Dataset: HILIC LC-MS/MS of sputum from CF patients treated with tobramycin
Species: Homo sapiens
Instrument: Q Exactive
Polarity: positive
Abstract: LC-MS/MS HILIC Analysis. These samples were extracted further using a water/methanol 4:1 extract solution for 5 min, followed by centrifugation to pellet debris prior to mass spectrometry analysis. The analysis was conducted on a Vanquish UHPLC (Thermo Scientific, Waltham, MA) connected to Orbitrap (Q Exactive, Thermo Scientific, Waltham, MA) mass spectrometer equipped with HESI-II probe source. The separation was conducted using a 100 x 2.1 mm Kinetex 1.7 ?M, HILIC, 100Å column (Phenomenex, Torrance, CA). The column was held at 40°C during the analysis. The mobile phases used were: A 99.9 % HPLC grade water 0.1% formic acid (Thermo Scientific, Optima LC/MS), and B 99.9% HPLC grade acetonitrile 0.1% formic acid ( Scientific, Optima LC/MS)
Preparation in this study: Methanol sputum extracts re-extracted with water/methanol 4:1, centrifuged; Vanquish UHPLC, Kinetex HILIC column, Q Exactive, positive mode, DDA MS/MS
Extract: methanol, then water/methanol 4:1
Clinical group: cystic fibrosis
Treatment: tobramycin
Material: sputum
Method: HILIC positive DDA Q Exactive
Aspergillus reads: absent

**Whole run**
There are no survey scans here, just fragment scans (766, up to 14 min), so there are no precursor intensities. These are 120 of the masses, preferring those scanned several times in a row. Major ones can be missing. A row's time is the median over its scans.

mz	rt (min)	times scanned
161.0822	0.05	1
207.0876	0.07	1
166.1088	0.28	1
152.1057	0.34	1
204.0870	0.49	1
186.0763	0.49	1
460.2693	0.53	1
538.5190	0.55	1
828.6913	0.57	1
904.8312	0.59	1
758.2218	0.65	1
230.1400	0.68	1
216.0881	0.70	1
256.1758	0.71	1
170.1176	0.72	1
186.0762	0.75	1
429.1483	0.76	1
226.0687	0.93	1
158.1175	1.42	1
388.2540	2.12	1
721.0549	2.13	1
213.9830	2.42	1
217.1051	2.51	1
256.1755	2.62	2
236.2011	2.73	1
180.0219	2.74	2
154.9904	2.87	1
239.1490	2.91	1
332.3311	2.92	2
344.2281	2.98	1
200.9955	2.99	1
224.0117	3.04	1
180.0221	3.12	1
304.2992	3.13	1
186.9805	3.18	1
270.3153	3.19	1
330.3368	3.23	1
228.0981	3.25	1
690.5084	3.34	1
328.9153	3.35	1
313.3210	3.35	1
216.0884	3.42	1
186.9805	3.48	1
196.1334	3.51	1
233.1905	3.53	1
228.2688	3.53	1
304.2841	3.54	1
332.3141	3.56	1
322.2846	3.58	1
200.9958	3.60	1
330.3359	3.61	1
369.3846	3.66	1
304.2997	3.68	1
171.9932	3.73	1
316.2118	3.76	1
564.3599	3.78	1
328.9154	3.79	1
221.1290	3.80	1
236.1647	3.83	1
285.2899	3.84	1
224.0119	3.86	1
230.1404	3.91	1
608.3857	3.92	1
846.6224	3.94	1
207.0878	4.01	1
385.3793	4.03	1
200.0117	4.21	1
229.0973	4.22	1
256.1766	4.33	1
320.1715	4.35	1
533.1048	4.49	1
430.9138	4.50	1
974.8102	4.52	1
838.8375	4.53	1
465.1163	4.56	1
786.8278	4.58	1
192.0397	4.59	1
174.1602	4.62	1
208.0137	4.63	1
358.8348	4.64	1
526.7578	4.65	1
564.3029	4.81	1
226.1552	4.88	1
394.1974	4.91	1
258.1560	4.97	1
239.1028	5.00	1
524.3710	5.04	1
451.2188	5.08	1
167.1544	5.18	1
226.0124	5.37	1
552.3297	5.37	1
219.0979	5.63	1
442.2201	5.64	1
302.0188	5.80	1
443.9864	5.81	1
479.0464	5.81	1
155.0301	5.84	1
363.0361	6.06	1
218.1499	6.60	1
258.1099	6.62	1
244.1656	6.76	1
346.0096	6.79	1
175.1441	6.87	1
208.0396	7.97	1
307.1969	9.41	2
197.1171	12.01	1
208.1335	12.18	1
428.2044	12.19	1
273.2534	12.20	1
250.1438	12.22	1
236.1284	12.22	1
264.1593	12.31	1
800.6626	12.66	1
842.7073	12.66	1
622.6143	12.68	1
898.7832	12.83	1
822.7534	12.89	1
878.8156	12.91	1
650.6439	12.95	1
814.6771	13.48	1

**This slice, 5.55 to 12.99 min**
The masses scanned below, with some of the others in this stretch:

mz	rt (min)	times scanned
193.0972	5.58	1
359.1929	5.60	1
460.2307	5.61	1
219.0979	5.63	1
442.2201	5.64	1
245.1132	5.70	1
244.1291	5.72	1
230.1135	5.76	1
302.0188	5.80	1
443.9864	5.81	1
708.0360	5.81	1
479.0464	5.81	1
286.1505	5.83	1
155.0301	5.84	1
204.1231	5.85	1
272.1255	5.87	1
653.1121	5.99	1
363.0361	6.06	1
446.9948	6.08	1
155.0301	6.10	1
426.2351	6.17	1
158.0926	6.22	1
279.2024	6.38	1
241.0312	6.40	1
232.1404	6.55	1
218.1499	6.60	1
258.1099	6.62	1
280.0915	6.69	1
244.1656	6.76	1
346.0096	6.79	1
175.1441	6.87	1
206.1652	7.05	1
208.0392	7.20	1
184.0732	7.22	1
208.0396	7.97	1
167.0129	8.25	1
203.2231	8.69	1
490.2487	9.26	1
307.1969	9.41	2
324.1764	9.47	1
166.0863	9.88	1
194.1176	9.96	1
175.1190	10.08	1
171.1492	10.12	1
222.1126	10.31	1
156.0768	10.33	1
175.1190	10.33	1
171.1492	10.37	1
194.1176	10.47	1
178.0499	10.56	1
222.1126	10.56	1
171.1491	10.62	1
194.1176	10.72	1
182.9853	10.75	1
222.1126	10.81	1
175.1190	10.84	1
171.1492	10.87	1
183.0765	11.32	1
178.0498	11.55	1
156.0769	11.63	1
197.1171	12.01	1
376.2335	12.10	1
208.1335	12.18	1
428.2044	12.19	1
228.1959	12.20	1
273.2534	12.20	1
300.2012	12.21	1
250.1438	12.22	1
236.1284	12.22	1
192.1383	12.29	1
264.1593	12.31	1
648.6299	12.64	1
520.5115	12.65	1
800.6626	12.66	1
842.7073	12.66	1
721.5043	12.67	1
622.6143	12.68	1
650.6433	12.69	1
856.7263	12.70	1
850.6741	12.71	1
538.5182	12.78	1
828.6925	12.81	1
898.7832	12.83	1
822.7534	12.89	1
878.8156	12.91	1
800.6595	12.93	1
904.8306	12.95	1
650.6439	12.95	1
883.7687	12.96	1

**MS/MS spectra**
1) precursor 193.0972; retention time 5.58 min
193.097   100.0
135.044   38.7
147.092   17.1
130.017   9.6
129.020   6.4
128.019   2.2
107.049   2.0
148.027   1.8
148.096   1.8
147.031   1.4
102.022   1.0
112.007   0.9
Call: Ion formula C10H13N2O2+; adduct and structure open. Confidence 0.95.
Assigned peaks:
- 107.049 C7H7O+ loss of C3H6N2O
- 135.044 C8H7O2+ loss of C2H6N2
- 147.092 C9H11N2+ loss of CH2O2
- 193.097 precursor

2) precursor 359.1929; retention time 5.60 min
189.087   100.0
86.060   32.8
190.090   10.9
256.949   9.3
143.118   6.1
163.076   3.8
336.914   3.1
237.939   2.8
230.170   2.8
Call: Likely formula C15H26N4O6 ([M+H]+, ion C15H27N4O6+). Confidence 0.97. Likely class: Carboxylic acids and derivatives.
Ranked candidates for C15H26N4O6 [M+H]+:
- CC(C)CC(NC(=O)CN)C(=O)N1CC(O)CC1C(=O)NCC(=O)O (in silico): 0.10
- CCC(C)C(NC(=O)CN)C(=O)N1CC(O)CC1C(=O)NCC(=O)O (in silico): 0.04
- other: 0.86
Assigned peaks:
- 86.060 C4H8NO+
- 143.118 C7H15N2O+
- 189.087 C7H13N2O4+ loss of C8H14N2O2

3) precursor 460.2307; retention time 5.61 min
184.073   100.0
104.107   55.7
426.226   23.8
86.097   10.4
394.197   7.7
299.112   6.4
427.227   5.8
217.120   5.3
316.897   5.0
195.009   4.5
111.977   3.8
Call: Ion formula C18H39NO10P+; adduct and structure open. Another ion of the same compound would help confirm this. Confidence 0.95.
Assigned peaks:
- 86.097 C5H12N+
- 104.107 C5H14NO+
- 184.073 C5H15NO4P+
- 394.197 C17H33NO7P+

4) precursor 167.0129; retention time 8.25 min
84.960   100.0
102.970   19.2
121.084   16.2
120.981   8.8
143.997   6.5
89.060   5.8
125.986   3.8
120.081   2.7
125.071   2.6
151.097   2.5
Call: Reads as inorganic or metal-containing ion. Confidence 0.80.

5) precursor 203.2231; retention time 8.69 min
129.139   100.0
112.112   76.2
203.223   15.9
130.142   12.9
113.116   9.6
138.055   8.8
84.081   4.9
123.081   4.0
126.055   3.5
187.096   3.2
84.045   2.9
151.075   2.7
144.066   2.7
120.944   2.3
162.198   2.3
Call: [M+H]+ of C10H26N4, probably Spermine, NCCCNCCCCNCCCN. Confidence 0.82. Likely class: Organonitrogen compounds.
Ranked candidates for C10H26N4 [M+H]+:
- Spermine, NCCCNCCCCNCCCN: 0.82
- other: 0.18
Assigned peaks:
- 84.081 C5H10N+
- 129.139 C7H17N2+ (piece *CCCCNCCCN)
- 203.223 precursor

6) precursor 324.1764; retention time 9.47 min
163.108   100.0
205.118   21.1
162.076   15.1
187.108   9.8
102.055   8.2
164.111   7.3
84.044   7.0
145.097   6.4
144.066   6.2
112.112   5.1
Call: Likely formula C12H25N3O7 ([M+H]+, ion C12H26N3O7+). Confidence 0.98. Likely class: Organooxygen compounds.
Ranked candidates for C12H25N3O7 [M+H]+:
- 4-O-(6-Amino-6-deoxy-glucopyranosyl)-2-deoxy-streptamine, NCC1OC(OC2C(N)CC(N)C(O)C2O)C(O)C(O)C1O: 0.21
- Paromamine, NC1CC(N)C(OC2OC(CO)C(O)C(O)C2N)C(O)C1O: 0.19
- Tobramycin, fragment AB or degraded, NC1CC(N)C(OC2OC(CO)C(O)C(N)C2O)C(O)C1O: 0.18
- other: 0.42
Assigned peaks:
- 84.044 C4H6NO+
- 102.055 C4H8NO2+
- 112.112 C7H14N+
- 144.066 C6H10NO3+ loss of C6H16N2O4
- 145.097 C6H13N2O2+ loss of C6H13NO5
- 162.076 C6H12NO4+ loss of C6H14N2O3
- 163.108 C6H15N2O3+ loss of C6H11NO4
- 187.108 C8H15N2O3+ loss of C4H11NO4
- 205.118 C8H17N2O4+ loss of C4H9NO3

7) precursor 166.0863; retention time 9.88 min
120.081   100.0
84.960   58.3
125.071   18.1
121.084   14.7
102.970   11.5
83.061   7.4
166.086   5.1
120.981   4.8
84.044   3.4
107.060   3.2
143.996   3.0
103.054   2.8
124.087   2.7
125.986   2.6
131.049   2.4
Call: Tentatively Phenylalanine, NC(Cc1ccccc1)C(=O)O (C9H11NO2, [M+H]+). Much of the strong signal is not assigned to this ion.

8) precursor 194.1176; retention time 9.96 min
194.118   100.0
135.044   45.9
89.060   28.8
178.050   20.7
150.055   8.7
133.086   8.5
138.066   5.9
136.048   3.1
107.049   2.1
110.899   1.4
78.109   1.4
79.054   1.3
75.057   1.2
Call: Likely formula C11H15NO2 ([M+H]+, ion C11H16NO2+). Confidence 0.87.
Assigned peaks:
- 107.049 C7H7O+ loss of C4H9NO
- 135.044 C8H7O2+ loss of C3H9N
- 150.055 C8H8NO2+ loss of C3H8
- 194.118 precursor

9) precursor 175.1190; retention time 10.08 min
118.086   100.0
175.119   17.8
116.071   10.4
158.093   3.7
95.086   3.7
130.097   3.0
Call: Likely formula C6H14N4O2 ([M+H]+, ion C6H15N4O2+). Confidence 0.98. Likely class: Carboxylic acids and derivatives.
Ranked candidates for C6H14N4O2 [M+H]+:
- Arginine, NC(N)=NCCCC(N)C(=O)O: 0.20
- 2-[[amino(hydrazinyl)methylidene]amino]pentanoic acid, CCCC(N=C(N)NN)C(=O)O: 0.06
- other: 0.74
Assigned peaks:
- 116.071 C5H10NO2+ loss of CH5N3
- 118.086 C5H12NO2+ loss of CH3N3
- 175.119 precursor

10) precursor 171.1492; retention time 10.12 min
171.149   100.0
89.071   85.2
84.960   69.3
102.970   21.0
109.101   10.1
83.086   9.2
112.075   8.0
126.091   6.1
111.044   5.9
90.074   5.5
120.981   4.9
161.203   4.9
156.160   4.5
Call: Likely formula C9H18N2O ([M+H]+, ion C9H19N2O+). Confidence 0.91.
Assigned peaks:
- 83.086 C6H11+ loss of C3H8N2O
- 89.071 C3H9N2O+ loss of C6H10
- 109.101 C8H13+ loss of CH6N2O
- 112.075 C6H10NO+ loss of C3H9N
- 126.091 C7H12NO+ loss of C2H7N
- 171.149 precursor

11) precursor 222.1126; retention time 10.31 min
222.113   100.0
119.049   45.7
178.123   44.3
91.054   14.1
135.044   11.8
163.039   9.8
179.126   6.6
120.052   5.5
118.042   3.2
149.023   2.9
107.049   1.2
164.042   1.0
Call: Ion formula C12H16NO3+; adduct and structure open. Confidence 1.00.
Assigned peaks:
- 91.054 C7H7+ loss of C5H9NO3
- 119.049 C8H7O+ loss of C4H9NO2
- 135.044 C8H7O2+ loss of C4H9NO
- 149.023 C8H5O3+ loss of C4H11N
- 163.039 C9H7O3+ loss of C3H9N
- 178.123 C11H16NO+ loss of CO2
- 222.113 precursor

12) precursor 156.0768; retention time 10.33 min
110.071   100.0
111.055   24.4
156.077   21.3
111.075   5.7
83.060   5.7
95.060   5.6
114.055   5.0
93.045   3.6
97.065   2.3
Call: [M+H]+ of C6H9N3O2, probably histidine, NC(Cc1c[nH]cn1)C(=O)O. Confidence 0.89.
Ranked candidates for C6H9N3O2 [M+H]+:
- histidine, NC(Cc1c[nH]cn1)C(=O)O: 0.89
- other: 0.11
Assigned peaks:
- 83.060 C4H7N2+ (piece *Cc1c[nH]cn1)
- 95.060 C5H7N2+ loss of CH3NO2
- 110.071 C5H8N3+ histidine immonium
- 111.055 C5H7N2O+ loss of CH3NO
- 114.055 C5H8NO2+ loss of CH2N2
- 156.077 precursor

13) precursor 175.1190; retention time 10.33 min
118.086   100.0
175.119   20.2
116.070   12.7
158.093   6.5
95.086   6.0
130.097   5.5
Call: Likely formula C6H14N4O2 ([M+H]+, ion C6H15N4O2+). Confidence 0.98. Likely class: Carboxylic acids and derivatives.
Ranked candidates for C6H14N4O2 [M+H]+:
- Arginine, NC(N)=NCCCC(N)C(=O)O: 0.20
- 2-[[amino(hydrazinyl)methylidene]amino]pentanoic acid, CCCC(N=C(N)NN)C(=O)O: 0.06
- other: 0.74
Assigned peaks:
- 116.070 C5H10NO2+ loss of CH5N3
- 118.086 C5H12NO2+ loss of CH3N3
- 130.097 C5H12N3O+ loss of CH3NO
- 158.093 C6H12N3O2+ loss of NH3
- 175.119 precursor

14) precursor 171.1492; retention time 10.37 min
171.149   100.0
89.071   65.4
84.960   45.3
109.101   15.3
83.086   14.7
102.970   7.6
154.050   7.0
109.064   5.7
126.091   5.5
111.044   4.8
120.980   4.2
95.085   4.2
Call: Likely formula C9H18N2O ([M+H]+, ion C9H19N2O+). Confidence 0.94.
Ranked candidates for C9H18N2O [M+H]+:
- 2-amino-N-cyclohexylpropanamide, CC(N)C(=O)NC1CCCCC1: 0.18
- other: 0.82
Assigned peaks:
- 83.086 C6H11+ loss of C3H8N2O
- 89.071 C3H9N2O+ loss of C6H10
- 95.085 C7H11+ loss of C2H8N2O
- 109.101 C8H13+ loss of CH6N2O
- 126.091 C7H12NO+ loss of C2H7N
- 171.149 precursor

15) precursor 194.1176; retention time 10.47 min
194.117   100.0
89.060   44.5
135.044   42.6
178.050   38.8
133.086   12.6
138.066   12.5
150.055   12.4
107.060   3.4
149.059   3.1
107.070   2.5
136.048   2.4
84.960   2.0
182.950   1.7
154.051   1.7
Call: Likely formula C11H15NO2 ([M+H]+, ion C11H16NO2+). Confidence 0.93.
Assigned peaks:
- 135.044 C8H7O2+ loss of C3H9N
- 149.059 C9H9O2+ loss of C2H7N
- 150.055 C8H8NO2+ loss of C3H8
- 194.117 precursor

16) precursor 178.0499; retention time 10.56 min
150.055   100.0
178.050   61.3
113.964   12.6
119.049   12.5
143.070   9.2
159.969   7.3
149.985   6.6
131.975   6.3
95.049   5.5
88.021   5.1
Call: Ion formula probably C9H8NO3+. Confidence 0.79.
Ranked candidates for C9H7NO3 [M+H]+:
- 5-Methoxyisatin, COc1ccc2c(c1)C(=O)C(=O)N2: 0.17
- other: 0.83
Assigned peaks:
- 95.049 C6H7O+ loss of C3HNO2
- 119.049 C8H7O+ loss of CHNO2
- 150.055 C8H8NO2+ loss of CO
- 178.050 precursor

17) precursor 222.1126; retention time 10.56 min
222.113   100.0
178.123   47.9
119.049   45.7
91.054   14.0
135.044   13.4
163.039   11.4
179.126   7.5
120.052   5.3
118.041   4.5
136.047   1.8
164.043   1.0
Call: Ion formula C12H16NO3+; adduct and structure open. Confidence 1.00.
Assigned peaks:
- 91.054 C7H7+ loss of C5H9NO3
- 119.049 C8H7O+ loss of C4H9NO2
- 135.044 C8H7O2+ loss of C4H9NO
- 163.039 C9H7O3+ loss of C3H9N
- 178.123 C11H16NO+ loss of CO2
- 222.113 precursor

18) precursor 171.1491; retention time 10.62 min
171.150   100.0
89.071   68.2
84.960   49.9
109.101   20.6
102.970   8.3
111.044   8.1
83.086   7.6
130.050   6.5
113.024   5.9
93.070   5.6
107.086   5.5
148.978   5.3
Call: Likely formula C9H18N2O ([M+H]+, ion C9H19N2O+). Confidence 0.91.
Assigned peaks:
- 83.086 C6H11+ loss of C3H8N2O
- 89.071 C3H9N2O+ loss of C6H10
- 93.070 C7H9+
- 107.086 C8H11+
- 109.101 C8H13+ loss of CH6N2O
- 171.150 precursor

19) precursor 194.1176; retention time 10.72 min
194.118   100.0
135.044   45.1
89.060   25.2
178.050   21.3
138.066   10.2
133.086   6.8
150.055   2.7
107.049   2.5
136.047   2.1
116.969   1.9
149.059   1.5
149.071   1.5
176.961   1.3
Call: Ion formula C11H16NO2+; adduct and structure open. Confidence 0.99.
Assigned peaks:
- 107.049 C7H7O+ loss of C4H9NO
- 135.044 C8H7O2+ loss of C3H9N
- 150.055 C8H8NO2+ loss of C3H8
- 194.118 precursor

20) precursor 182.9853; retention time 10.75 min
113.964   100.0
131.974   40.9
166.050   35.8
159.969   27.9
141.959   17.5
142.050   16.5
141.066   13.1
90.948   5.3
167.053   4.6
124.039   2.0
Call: Reads as inorganic or metal-containing ion. Confidence 0.80.

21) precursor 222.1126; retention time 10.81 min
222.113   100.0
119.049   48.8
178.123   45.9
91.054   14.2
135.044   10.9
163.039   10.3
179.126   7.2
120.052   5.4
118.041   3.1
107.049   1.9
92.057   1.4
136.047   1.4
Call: Ion formula C12H16NO3+; adduct and structure open. Confidence 1.00.
Assigned peaks:
- 91.054 C7H7+ loss of C5H9NO3
- 119.049 C8H7O+ loss of C4H9NO2
- 135.044 C8H7O2+ loss of C4H9NO
- 163.039 C9H7O3+ loss of C3H9N
- 178.123 C11H16NO+ loss of CO2
- 222.113 precursor

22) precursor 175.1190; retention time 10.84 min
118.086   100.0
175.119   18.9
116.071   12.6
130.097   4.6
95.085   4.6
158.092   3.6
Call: Likely formula C6H14N4O2 ([M+H]+, ion C6H15N4O2+). Confidence 0.98. Likely class: Carboxylic acids and derivatives.
Ranked candidates for C6H14N4O2 [M+H]+:
- Arginine, NC(N)=NCCCC(N)C(=O)O: 0.20
- 2-[[amino(hydrazinyl)methylidene]amino]pentanoic acid, CCCC(N=C(N)NN)C(=O)O: 0.06
- other: 0.74
Assigned peaks:
- 116.071 C5H10NO2+ loss of CH5N3
- 118.086 C5H12NO2+ loss of CH3N3
- 130.097 C5H12N3O+ loss of CH3NO
- 175.119 precursor

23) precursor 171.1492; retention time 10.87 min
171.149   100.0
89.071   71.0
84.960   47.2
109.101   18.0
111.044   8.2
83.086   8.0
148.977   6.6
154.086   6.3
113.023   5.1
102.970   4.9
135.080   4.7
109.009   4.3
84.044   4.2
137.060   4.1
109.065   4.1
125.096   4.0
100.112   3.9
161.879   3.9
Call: Likely formula C9H18N2O ([M+H]+, ion C9H19N2O+). Confidence 0.94.
Ranked candidates for C9H18N2O [M+H]+:
- 2-amino-N-cyclohexylpropanamide, CC(N)C(=O)NC1CCCCC1: 0.18
- other: 0.82
Assigned peaks:
- 83.086 C6H11+ loss of C3H8N2O
- 84.044 C4H6NO+ loss of C5H13N
- 89.071 C3H9N2O+ loss of C6H10
- 100.112 C6H14N+ loss of C3H5NO
- 109.101 C8H13+ loss of CH6N2O
- 125.096 C8H13O+ loss of CH6N2
- 171.149 precursor

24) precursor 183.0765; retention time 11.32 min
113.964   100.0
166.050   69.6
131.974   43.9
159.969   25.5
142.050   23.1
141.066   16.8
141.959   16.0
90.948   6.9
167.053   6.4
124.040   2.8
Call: Ion formula probably C8H11N2O3+. Another ion of the same compound would help confirm this. Much of the strong signal is not assigned to this ion.

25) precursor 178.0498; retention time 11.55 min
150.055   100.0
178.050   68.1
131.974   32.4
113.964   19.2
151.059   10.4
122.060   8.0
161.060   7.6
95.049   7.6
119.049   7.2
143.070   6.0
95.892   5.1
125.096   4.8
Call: Ion formula probably C9H8NO3+. Confidence 0.79.
Ranked candidates for C9H7NO3 [M+H]+:
- 5-Methoxyisatin, COc1ccc2c(c1)C(=O)C(=O)N2: 0.17
- other: 0.83
Assigned peaks:
- 95.049 C6H7O+ loss of C3HNO2
- 119.049 C8H7O+ loss of CHNO2
- 122.060 C7H8NO+ loss of C2O2
- 150.055 C8H8NO2+ loss of CO
- 178.050 precursor

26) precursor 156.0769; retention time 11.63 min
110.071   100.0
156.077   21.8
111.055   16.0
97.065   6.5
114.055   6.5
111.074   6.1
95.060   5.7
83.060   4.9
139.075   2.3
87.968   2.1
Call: [M+H]+ of C6H9N3O2, probably histidine, NC(Cc1c[nH]cn1)C(=O)O. Confidence 0.88.
Ranked candidates for C6H9N3O2 [M+H]+:
- histidine, NC(Cc1c[nH]cn1)C(=O)O: 0.88
- other: 0.12
Assigned peaks:
- 83.060 C4H7N2+ (piece *Cc1c[nH]cn1)
- 95.060 C5H7N2+ loss of CH3NO2
- 110.071 C5H8N3+ histidine immonium
- 111.055 C5H7N2O+ loss of CH3NO
- 114.055 C5H8NO2+ loss of CH2N2
- 156.077 precursor

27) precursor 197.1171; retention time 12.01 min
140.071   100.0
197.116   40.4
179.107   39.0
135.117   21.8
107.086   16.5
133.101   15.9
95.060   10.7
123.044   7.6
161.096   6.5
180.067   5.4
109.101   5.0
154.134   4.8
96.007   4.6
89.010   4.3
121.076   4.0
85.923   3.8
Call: [M+H]+ of C11H16O3, probably Loliolide, CC1(C)CC(O)CC2(C)OC(=O)C=C12.

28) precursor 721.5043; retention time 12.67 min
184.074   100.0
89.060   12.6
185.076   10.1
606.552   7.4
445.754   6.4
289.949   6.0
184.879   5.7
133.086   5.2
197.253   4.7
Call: Small ions: 133.086 C6H13O3+, 89.060 C4H9O2+.

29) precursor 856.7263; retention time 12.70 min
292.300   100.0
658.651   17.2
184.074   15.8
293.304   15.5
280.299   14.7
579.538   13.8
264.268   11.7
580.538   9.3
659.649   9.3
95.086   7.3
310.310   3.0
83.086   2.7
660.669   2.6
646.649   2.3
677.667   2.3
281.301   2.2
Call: Tentatively the lipid HexCer 44:1;O3 (C50H97NO9, [M+H]+). Confidence 0.66.
Assigned peaks:
- 95.086 C7H11+
- 264.268 C18H34N+
- 280.299 C19H38N+
- 292.300 C20H38N+
- 579.538 C37H71O4+
- 658.651 C44H84NO2+ loss of C6H14O7
- 659.649 C48H83+

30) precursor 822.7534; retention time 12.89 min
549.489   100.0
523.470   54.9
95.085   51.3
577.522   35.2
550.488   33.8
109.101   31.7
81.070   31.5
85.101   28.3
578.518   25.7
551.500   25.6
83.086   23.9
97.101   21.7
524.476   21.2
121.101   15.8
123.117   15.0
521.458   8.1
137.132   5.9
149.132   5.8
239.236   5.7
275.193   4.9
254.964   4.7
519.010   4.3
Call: [M+NH4]+ of TG 48:1, C51H96O6 (rule-based lipid annotation).
Assigned peaks:
- 81.070 C6H9+
- 83.086 C6H11+
- 85.101 C6H13+
- 95.085 C7H11+
- 97.101 C7H13+
- 109.101 C8H13+
- 121.101 C9H13+
- 123.117 C9H15+
- 137.132 C10H17+
- 149.132 C11H17+
- 239.236 C16H31O+
- 521.458 C33H61O4+
- 523.470 C33H63O4+
- 549.489 C35H65O4+
- 577.522 C37H69O4+

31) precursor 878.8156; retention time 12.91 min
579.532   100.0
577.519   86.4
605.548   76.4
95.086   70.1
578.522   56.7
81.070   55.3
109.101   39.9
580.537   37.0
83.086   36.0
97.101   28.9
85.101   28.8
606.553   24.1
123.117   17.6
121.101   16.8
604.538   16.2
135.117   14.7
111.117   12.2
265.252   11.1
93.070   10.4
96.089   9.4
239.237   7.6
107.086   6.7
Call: triacylglycerol; TG 52:1; C55H104O6; [M+NH4]+. Only the total of carbons and double bonds is known.
Assigned peaks:
- 81.070 C6H9+
- 83.086 C6H11+
- 85.101 C6H13+
- 93.070 C7H9+
- 95.086 C7H11+
- 97.101 C7H13+
- 107.086 C8H11+
- 109.101 C8H13+
- 111.117 C8H15+
- 121.101 C9H13+
- 123.117 C9H15+
- 135.117 C10H15+
- 239.237 C16H31O+
- 265.252 C18H33O+
- 577.519 C37H69O4+
- 579.532 C37H71O4+
- 605.548 C39H73O4+

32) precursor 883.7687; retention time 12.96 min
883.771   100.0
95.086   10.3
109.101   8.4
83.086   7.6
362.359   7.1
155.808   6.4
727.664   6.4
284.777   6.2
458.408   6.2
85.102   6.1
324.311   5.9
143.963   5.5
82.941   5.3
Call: Appears at about the same time as scan 31, and together they fit one molecule, C55H104O6, as [M+NH4]+ there and [M+Na]+ here. So this ion is probably C55H104NaO6+.

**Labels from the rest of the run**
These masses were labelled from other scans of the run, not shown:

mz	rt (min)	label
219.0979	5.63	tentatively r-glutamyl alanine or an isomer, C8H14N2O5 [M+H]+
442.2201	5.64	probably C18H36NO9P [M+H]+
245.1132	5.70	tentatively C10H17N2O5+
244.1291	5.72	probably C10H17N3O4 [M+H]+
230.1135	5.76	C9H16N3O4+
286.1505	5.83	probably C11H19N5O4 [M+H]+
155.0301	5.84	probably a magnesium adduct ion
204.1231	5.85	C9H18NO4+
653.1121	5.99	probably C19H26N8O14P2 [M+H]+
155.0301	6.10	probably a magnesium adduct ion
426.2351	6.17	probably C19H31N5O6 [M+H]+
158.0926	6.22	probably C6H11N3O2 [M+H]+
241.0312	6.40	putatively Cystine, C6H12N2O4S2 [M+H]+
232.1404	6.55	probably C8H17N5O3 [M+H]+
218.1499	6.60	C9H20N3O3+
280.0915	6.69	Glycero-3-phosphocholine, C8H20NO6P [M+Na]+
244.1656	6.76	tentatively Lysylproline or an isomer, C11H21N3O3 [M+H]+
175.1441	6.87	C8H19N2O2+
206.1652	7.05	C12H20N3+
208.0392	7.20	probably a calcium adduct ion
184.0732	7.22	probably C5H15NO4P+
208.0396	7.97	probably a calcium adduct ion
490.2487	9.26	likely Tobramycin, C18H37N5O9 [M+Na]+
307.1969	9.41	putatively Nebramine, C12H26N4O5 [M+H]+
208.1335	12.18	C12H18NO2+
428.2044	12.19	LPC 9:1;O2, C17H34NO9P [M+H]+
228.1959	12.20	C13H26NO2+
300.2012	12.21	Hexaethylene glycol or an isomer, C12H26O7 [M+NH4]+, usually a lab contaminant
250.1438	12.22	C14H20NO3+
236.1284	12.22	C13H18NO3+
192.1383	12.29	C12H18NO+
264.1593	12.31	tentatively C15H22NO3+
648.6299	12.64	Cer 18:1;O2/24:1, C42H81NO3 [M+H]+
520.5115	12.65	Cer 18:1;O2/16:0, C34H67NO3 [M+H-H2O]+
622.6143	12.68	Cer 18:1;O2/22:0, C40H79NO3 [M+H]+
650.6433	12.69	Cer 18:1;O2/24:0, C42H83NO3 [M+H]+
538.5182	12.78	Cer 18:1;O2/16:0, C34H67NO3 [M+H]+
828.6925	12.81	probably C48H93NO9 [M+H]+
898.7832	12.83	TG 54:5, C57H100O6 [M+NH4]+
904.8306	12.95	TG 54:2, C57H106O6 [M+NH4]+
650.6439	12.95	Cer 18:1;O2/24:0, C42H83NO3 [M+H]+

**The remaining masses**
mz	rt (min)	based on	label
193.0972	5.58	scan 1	C10H13N2O2+
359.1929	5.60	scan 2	probably C15H26N4O6 [M+H]+
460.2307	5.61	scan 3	probably C18H39NO10P+
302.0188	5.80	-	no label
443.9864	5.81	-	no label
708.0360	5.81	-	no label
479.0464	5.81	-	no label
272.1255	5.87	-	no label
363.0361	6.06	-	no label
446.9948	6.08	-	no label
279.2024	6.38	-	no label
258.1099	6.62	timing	probably [M+H]+ of the molecule that gives 280.0915 (Glycero-3-phosphocholine)
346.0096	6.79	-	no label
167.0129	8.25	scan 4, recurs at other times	probably an inorganic or metal-containing ion (perhaps background, or a peak's tail)
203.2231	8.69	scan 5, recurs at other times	likely Spermine, C10H26N4 [M+H]+ (perhaps background, or a peak's tail)
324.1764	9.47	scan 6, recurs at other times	probably C12H25N3O7 [M+H]+ (perhaps background, or a peak's tail)
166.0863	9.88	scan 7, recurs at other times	tentatively Phenylalanine, C9H11NO2 [M+H]+ (the spectrum may be mixed) (perhaps background, or a peak's tail)
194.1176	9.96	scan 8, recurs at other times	probably C11H15NO2 [M+H]+ (perhaps background, or a peak's tail)
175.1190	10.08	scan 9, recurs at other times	probably C6H14N4O2 [M+H]+ (perhaps background, or a peak's tail)
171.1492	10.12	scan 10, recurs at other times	probably C9H18N2O [M+H]+ (perhaps background, or a peak's tail)
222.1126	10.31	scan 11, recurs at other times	C12H16NO3+ (perhaps background, or a peak's tail)
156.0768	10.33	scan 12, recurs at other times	likely histidine, C6H9N3O2 [M+H]+ (perhaps background, or a peak's tail)
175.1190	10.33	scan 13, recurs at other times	probably C6H14N4O2 [M+H]+ (perhaps background, or a peak's tail)
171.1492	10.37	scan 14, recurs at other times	probably C9H18N2O [M+H]+ (perhaps background, or a peak's tail)
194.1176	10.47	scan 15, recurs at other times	probably C11H15NO2 [M+H]+ (perhaps background, or a peak's tail)
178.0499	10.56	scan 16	tentatively C9H8NO3+
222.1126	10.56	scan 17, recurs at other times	C12H16NO3+ (perhaps background, or a peak's tail)
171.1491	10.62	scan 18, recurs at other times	probably C9H18N2O [M+H]+ (perhaps background, or a peak's tail)
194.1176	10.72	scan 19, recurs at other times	C11H16NO2+ (perhaps background, or a peak's tail)
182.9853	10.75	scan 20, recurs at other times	probably an inorganic or metal-containing ion (perhaps background, or a peak's tail)
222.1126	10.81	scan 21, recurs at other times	C12H16NO3+ (perhaps background, or a peak's tail)
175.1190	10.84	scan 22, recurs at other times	probably C6H14N4O2 [M+H]+ (perhaps background, or a peak's tail)
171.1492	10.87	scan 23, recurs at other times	probably C9H18N2O [M+H]+ (perhaps background, or a peak's tail)
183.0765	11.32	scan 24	tentatively C8H11N2O3+ (the spectrum may be mixed)
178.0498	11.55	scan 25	tentatively C9H8NO3+
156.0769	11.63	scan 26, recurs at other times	likely histidine, C6H9N3O2 [M+H]+ (perhaps background, or a peak's tail)
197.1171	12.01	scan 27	likely Loliolide, C11H16O3 [M+H]+
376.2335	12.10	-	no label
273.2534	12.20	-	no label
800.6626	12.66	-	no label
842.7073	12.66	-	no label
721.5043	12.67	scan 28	no label
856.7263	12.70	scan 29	tentatively HexCer 44:1;O3, C50H97NO9 [M+H]+
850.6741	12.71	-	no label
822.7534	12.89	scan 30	TG 48:1, C51H96O6 [M+NH4]+
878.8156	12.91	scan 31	TG 52:1, C55H104O6 [M+NH4]+
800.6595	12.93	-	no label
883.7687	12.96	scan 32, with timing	probably [M+Na]+ of the molecule that gives 878.8156 (TG 52:1)

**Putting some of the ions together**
- At 6.69 min, 2 masses probably come from one molecule, Glycero-3-phosphocholine (C8H20NO6P): 280.0915 [M+Na]+ and 258.1099 [M+H]+.
- At 12.91 min, 2 masses probably come from one molecule, TG 52:1 (C55H104O6): 878.8156 [M+NH4]+ and 883.7687 [M+Na]+.